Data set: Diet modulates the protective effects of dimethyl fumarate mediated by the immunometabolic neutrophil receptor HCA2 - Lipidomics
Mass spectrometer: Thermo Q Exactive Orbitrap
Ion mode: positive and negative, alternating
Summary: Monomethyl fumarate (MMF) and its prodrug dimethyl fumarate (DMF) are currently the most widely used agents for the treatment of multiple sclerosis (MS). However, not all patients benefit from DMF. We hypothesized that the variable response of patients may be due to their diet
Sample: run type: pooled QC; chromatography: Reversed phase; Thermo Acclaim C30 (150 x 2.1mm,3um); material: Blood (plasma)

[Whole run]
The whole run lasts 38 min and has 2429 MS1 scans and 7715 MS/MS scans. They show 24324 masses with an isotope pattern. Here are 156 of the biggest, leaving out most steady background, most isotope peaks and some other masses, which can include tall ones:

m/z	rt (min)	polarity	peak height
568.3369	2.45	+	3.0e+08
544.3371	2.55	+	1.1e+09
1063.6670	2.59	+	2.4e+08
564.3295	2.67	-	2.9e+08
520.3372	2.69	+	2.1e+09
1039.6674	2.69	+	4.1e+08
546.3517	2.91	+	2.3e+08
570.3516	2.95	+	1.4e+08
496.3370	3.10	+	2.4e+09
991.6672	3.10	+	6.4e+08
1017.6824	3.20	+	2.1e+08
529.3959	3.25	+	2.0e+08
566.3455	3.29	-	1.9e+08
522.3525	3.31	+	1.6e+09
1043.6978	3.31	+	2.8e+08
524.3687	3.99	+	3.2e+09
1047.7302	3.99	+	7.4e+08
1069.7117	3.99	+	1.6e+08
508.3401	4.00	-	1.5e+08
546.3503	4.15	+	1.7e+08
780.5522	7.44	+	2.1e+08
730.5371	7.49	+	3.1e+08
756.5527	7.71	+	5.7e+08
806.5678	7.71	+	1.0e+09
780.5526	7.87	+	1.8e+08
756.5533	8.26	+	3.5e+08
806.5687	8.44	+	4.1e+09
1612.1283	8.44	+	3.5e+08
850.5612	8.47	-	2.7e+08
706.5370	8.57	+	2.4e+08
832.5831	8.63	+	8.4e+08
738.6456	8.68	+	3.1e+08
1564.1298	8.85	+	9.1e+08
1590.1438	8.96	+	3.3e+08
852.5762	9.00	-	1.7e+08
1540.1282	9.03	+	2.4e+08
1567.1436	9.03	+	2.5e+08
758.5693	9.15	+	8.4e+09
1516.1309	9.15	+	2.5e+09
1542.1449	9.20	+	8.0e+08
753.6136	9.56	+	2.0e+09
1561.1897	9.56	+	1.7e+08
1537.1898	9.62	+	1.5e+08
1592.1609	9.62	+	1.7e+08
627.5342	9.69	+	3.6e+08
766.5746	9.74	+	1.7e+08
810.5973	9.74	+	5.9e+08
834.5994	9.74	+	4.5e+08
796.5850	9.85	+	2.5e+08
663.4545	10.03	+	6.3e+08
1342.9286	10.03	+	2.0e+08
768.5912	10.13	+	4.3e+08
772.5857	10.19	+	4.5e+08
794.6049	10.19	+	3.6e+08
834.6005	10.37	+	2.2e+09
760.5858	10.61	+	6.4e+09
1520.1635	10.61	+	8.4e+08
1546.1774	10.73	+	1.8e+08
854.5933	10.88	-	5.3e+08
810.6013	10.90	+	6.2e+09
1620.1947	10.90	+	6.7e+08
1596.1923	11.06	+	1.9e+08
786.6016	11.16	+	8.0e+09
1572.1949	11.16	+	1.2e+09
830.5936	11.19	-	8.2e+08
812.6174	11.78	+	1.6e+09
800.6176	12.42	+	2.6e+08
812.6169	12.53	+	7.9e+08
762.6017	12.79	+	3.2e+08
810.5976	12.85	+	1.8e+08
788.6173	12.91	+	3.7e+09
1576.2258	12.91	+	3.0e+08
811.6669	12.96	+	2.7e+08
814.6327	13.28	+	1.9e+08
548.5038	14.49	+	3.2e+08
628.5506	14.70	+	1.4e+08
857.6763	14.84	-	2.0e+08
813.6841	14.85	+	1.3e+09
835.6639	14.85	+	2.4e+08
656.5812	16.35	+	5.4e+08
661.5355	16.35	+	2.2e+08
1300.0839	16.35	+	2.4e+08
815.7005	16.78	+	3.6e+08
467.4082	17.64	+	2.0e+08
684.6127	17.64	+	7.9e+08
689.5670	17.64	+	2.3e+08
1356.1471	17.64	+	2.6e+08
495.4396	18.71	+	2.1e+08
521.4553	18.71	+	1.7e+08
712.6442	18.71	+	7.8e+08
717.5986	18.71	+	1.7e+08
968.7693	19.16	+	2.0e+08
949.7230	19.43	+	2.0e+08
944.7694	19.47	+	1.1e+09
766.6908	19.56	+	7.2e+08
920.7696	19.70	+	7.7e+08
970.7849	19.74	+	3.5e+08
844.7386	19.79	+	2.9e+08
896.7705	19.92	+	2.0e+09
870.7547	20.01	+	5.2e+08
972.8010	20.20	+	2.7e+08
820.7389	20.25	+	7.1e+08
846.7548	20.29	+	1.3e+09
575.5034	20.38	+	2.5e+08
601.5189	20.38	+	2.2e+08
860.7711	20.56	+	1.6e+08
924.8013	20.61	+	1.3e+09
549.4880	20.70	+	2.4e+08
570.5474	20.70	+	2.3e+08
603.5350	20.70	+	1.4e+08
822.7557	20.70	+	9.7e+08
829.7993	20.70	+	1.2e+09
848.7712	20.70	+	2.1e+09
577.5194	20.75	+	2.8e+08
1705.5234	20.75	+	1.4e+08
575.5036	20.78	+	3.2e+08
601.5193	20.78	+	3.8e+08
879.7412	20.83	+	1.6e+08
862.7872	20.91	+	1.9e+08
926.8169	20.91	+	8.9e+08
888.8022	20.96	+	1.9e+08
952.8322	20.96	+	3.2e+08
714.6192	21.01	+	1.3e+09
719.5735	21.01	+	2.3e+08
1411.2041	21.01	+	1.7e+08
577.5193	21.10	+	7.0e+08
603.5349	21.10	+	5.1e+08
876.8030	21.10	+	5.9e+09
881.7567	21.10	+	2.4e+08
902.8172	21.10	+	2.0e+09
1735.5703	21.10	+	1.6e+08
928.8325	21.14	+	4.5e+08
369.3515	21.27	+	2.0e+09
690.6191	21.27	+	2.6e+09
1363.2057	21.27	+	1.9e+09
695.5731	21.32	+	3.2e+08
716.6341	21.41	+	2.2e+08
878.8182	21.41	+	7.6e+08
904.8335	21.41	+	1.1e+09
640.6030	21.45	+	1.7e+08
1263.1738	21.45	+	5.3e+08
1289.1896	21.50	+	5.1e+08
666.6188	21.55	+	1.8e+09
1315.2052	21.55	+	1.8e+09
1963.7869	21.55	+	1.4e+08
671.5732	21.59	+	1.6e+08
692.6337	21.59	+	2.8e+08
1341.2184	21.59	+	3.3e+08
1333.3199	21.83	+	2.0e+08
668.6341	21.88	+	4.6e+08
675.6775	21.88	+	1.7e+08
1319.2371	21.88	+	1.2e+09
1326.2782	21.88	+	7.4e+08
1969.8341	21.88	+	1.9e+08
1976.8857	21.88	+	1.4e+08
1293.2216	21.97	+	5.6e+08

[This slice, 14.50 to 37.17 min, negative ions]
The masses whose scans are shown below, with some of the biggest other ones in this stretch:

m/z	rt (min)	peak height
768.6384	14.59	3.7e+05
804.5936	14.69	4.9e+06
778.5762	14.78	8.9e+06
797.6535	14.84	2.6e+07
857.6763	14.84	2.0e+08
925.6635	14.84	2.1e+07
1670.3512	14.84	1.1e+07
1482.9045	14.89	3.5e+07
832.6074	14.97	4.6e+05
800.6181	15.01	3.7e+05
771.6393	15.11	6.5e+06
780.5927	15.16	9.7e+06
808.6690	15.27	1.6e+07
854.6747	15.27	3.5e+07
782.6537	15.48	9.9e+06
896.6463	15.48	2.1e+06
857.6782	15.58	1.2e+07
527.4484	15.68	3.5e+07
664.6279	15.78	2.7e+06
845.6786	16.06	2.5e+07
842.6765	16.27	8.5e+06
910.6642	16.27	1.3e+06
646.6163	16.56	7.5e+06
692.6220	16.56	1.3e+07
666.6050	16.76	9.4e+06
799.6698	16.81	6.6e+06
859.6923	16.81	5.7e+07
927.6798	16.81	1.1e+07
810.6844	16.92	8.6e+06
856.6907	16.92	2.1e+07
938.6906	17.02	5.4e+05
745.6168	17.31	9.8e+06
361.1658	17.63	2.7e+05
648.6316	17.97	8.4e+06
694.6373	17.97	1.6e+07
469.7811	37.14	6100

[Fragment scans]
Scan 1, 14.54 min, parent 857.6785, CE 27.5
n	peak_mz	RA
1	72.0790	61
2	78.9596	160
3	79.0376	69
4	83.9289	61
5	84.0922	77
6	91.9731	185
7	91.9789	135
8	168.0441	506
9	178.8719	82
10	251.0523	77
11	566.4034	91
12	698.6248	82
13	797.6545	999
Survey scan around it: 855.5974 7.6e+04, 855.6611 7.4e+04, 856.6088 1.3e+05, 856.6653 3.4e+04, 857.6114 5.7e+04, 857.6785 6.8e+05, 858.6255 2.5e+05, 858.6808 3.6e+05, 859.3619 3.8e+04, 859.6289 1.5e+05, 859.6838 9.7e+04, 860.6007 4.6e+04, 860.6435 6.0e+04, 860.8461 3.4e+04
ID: Level 3: SM 42:2;O2 | C47H93N2O6P | [M+HCOO]-. Sum composition; the individual chains are not resolved.
Annotated peaks: 78.9596 O3P-; 168.0441 C4H11NO4P-; 698.6248 C42H85NO4P-; 797.6545 C46H90N2O6P-

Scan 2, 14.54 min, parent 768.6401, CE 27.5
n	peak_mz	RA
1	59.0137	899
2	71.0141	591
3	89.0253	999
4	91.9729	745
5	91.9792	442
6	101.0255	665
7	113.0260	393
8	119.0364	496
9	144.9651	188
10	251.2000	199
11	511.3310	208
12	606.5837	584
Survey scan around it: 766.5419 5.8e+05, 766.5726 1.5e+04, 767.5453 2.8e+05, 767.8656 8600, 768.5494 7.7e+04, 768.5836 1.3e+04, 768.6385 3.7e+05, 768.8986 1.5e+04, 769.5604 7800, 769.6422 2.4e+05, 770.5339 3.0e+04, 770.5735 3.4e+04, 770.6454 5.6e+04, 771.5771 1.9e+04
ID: C45H86NO8-; most likely C45H87NO8 as [M-H]-. No structure assigned. Confidence 0.93. Likely class: Sphingolipids.
Annotated peaks: 59.0137 C2H3O2-; 71.0141 C3H3O2-; 89.0253 C3H5O3-; 101.0255 C4H5O3-; 113.0260 C5H5O3-; 119.0364 C4H7O4-; 606.5837 C39H76NO3-

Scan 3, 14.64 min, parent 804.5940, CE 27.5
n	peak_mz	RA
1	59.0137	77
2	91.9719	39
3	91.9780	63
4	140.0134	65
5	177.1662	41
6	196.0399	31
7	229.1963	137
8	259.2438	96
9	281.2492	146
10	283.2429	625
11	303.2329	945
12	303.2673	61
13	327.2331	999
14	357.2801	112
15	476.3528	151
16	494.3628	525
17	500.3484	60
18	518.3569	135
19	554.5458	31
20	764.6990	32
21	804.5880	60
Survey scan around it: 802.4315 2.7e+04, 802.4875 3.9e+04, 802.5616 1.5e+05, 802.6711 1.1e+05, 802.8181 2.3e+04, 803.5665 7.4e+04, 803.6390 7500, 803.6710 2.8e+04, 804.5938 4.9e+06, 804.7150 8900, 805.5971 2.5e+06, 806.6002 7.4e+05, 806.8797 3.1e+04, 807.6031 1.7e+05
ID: C47H83NO7P-; most likely C47H84NO7P as [M-H]-. No structure assigned. Confidence 0.92. Likely class: Glycerophospholipids.
Annotated peaks: 59.0137 C2H3O2-; 140.0134 C2H7NO4P-; 177.1662 C13H21-; 229.1963 C17H25-; 259.2438 C19H31-; 281.2492 C18H33O2-; 283.2429 C21H31-; 303.2329 C20H31O2-; 357.2801 C24H37O2-; 476.3528 C25H51NO5P-; 518.3569 C31H51O4P-•; 804.5880 C47H83NO7P- (precursor)

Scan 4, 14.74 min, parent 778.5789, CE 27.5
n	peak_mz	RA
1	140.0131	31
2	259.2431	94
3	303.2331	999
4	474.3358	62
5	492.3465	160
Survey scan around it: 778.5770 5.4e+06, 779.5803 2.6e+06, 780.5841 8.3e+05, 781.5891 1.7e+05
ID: C45H81NO7P-; most likely C45H82NO7P as [M-H]-. No structure assigned. Confidence 0.99. Likely class: Glycerophospholipids.
Annotated peaks: 259.2431 C19H31-; 303.2331 C20H31O2-; 474.3358 C25H49NO5P-; 492.3465 C25H51NO6P-

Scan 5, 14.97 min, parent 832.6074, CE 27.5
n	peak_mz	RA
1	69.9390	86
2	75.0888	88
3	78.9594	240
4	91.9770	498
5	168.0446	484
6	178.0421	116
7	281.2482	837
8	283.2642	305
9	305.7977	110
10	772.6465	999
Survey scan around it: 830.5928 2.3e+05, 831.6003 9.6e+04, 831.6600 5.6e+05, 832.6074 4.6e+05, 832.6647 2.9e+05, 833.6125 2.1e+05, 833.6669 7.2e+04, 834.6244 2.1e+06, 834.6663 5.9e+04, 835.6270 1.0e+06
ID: Ion formula probably C45H87NO10P-. Confidence 0.66.
Annotated peaks: 78.9594 O3P-; 168.0446 C4H11NO4P-; 281.2482 C18H33O2-; 283.2642 C18H35O2-

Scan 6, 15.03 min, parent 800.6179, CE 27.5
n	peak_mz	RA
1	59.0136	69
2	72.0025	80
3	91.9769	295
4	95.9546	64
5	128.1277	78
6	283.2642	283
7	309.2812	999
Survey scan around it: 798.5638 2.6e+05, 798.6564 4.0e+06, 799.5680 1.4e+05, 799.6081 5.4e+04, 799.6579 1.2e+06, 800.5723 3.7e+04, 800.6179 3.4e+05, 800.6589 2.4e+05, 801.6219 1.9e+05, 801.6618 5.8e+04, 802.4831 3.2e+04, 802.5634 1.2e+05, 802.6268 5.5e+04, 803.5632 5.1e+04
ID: C45H87NO8P-; most likely C45H88NO8P as [M-H]-. No structure assigned. Confidence 0.96. Likely class: Glycerophospholipids.
Annotated peaks: 59.0136 C2H3O2-; 283.2642 C18H35O2-; 309.2812 C20H37O2-

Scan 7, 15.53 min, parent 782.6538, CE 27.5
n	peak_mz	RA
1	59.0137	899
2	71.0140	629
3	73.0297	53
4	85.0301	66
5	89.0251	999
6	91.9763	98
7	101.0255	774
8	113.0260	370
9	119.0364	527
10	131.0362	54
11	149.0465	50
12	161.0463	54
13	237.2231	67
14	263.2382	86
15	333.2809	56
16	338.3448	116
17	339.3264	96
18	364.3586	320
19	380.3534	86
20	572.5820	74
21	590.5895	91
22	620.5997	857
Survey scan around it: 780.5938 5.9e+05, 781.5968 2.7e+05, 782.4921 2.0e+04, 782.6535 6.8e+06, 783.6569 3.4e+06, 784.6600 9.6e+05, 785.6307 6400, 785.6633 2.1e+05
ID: Lipid HexCer 40:1;O2 (C46H89NO8, [M-H]-); chains and positions are not fixed. Confidence 0.95.
Annotated peaks: 59.0137 C2H3O2-; 71.0140 C3H3O2-; 73.0297 C3H5O2-; 85.0301 C4H5O2-; 89.0251 C3H5O3-; 101.0255 C4H5O3-; 113.0260 C5H5O3-; 119.0364 C4H7O4-; 131.0362 C5H7O4-; 149.0465 C5H9O5-; 161.0463 C6H9O5-; 237.2231 C16H29O-; 263.2382 C18H31O-; 333.2809 C22H37O2-; 338.3448 C22H44NO-; 339.3264 C22H43O2-; 364.3586 C24H46NO-; 380.3534 C24H46NO2-; 572.5820 C39H74NO-; 590.5895 C39H76NO2-; 620.5997 C40H78NO3-

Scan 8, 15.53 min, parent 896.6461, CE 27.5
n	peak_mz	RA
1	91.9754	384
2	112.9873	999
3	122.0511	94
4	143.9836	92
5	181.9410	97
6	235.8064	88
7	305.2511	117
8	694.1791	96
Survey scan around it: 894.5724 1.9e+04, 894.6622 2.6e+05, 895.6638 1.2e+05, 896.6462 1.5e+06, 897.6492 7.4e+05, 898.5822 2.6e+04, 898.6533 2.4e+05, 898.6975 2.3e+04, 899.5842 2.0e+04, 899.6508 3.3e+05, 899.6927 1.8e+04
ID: Elutes with scan 7, and together they fit one molecule, C46H89NO8, as [M-H]- there and [M+CF3COO]- here. Lipid HexCer 40:1;O2 (C46H89NO8, [M+CF3COO]-); chains and positions are not fixed. Another ion of the same compound would help confirm this. Confidence 0.90.
Annotated peaks: 112.9873 C4HO4-

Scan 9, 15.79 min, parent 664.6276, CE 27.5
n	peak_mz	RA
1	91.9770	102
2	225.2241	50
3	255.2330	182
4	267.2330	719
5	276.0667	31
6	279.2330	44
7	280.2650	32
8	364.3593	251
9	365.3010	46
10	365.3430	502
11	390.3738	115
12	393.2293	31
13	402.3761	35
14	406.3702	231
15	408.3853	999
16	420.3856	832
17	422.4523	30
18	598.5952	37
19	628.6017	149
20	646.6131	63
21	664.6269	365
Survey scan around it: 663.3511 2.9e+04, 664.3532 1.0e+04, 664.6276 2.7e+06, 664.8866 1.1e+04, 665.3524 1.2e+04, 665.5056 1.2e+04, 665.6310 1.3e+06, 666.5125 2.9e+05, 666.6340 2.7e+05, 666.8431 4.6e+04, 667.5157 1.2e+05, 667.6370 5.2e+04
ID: Composition C42H82NO4-; not identified further. Confidence 0.97. Likely class: Sphingolipids.
Annotated peaks: 225.2241 C15H29O-; 255.2330 C16H31O2-; 267.2330 C17H31O2-; 279.2330 C18H31O2-; 364.3593 C24H46NO-; 365.3430 C24H45O2-; 390.3738 C26H48NO-; 406.3702 C26H48NO2-; 408.3853 C26H50NO2-; 420.3856 C27H50NO2-; 628.6017 C42H78NO2-; 646.6131 C42H80NO3-; 664.6269 C42H82NO4- (precursor)

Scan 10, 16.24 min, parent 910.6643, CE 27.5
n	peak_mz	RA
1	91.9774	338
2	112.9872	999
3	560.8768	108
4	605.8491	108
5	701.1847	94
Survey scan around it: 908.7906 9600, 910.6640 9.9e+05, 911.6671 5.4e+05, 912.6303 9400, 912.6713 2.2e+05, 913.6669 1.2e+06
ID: Lipid HexCer 41:1;O2 (C47H91NO8, [M+CF3COO]-); chains and positions are not fixed. Another ion of the same compound would help confirm this. Confidence 0.90.
Annotated peaks: 112.9872 C2F3O2-

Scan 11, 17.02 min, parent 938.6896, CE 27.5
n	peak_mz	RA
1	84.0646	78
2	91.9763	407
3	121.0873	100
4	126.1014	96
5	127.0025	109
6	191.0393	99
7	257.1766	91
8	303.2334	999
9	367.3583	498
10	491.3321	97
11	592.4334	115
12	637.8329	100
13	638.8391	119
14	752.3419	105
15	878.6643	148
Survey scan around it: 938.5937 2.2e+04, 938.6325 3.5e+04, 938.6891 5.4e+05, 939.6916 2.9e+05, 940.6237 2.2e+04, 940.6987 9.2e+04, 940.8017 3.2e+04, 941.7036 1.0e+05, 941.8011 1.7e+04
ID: Lipid: PC 20:4_24:0 (C52H96NO8P, [M+HCOO]-).
Annotated peaks: 121.0873 C5H13O3-; 257.1766 C14H25O4-; 303.2334 C20H31O2-; 367.3583 C24H47O2-; 592.4334 C31H63NO7P-; 878.6643 C51H93NO8P-

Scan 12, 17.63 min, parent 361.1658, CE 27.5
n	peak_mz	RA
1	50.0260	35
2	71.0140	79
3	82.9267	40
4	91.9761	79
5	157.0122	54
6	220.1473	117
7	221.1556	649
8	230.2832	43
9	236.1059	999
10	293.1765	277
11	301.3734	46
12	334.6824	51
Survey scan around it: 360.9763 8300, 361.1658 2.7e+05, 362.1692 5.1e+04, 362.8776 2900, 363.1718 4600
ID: Best formula C20H26O6 as [M-H]-; not identified further.
Annotated peaks: 71.0140 C3H3O2-; 220.1473 C14H20O2-•; 221.1556 C14H21O2-; 236.1059 C13H16O4-•

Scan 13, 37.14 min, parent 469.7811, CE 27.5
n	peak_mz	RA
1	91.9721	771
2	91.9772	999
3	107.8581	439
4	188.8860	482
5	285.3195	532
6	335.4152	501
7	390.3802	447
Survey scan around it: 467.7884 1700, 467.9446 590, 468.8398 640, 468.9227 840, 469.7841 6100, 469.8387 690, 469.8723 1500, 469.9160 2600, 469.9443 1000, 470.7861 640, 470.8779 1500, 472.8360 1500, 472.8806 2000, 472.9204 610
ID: Reads as inorganic or metal-containing ion. Confidence 0.65.

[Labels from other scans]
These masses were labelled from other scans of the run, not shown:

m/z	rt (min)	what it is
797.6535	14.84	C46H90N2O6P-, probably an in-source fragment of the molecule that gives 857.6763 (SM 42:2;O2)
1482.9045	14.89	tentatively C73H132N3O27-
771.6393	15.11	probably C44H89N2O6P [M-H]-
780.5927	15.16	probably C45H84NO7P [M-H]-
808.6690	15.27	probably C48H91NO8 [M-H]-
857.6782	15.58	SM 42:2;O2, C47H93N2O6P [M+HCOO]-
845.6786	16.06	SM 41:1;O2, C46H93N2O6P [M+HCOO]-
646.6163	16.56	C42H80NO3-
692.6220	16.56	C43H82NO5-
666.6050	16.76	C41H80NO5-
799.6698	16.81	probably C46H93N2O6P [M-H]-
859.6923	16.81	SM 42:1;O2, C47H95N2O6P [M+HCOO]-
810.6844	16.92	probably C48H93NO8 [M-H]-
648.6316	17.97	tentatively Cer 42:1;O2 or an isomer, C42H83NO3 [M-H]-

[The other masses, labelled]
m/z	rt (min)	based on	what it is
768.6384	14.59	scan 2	probably C45H87NO8 [M-H]-
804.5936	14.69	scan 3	probably C47H84NO7P [M-H]-
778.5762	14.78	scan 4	probably C45H82NO7P [M-H]-
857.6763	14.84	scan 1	SM 42:2;O2, C47H93N2O6P [M+HCOO]-
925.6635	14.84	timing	probably [M+HCOO+HCOONa]- of the molecule that gives 857.6763 (SM 42:2;O2)
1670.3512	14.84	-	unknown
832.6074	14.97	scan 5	tentatively C45H87NO10P-
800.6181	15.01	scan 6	probably C45H88NO8P [M-H]-
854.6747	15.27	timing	probably [M+HCOO]- of the molecule that gives 808.6690 (C48H91NO8)
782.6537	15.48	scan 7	HexCer 40:1;O2, C46H89NO8 [M-H]-
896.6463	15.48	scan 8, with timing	probably [M+CF3COO]- of the molecule that gives 782.6537 (HexCer 40:1;O2)
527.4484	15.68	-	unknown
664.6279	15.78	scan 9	C42H82NO4-
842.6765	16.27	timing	probably [M+HCOO]- of the molecule that gives 910.6642 (likely HexCer 41:1;O2)
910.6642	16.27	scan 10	likely HexCer 41:1;O2, C47H91NO8 [M+CF3COO]-
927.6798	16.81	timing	probably [M+HCOO+HCOONa]- of the molecule that gives 859.6923 (SM 42:1;O2)
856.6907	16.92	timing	probably [M+HCOO]- of the molecule that gives 810.6844 (C48H93NO8)
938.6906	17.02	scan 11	PC 20:4_24:0, C52H96NO8P [M+HCOO]-
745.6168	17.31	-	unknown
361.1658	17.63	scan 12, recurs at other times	probably C20H26O6 [M-H]- (perhaps background, or a peak's tail)
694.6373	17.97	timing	probably [M+HCOO]- of the molecule that gives 648.6316 (tentatively Cer 42:1;O2 or an isomer)
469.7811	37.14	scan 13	probably an inorganic or metal-containing ion

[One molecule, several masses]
- At 14.84 min, 3 masses probably come from one molecule, SM 42:2;O2 (C47H93N2O6P): 857.6763 [M+HCOO]-, 925.6635 [M+HCOO+HCOONa]- and 797.6535 fragment.
- At 15.27 min, 2 masses probably come from one molecule, C48H91NO8: 808.6690 [M-H]- and 854.6747 [M+HCOO]-.
- At 15.48 min, 2 masses probably come from one molecule, HexCer 40:1;O2 (C46H89NO8): 782.6537 [M-H]- and 896.6463 [M+CF3COO]-.
- At 16.27 min, 2 masses probably come from one molecule, likely HexCer 41:1;O2 (C47H91NO8): 910.6642 [M+CF3COO]- and 842.6765 [M+HCOO]-.
- At 16.81 min, 2 masses probably come from one molecule, SM 42:1;O2 (C47H95N2O6P): 859.6923 [M+HCOO]- and 927.6798 [M+HCOO+HCOONa]-.
- At 16.92 min, 2 masses probably come from one molecule, C48H93NO8: 810.6844 [M-H]- and 856.6907 [M+HCOO]-.
- At 17.97 min, 2 masses probably come from one molecule, tentatively Cer 42:1;O2 or an isomer (C42H83NO3): 648.6316 [M-H]- and 694.6373 [M+HCOO]-.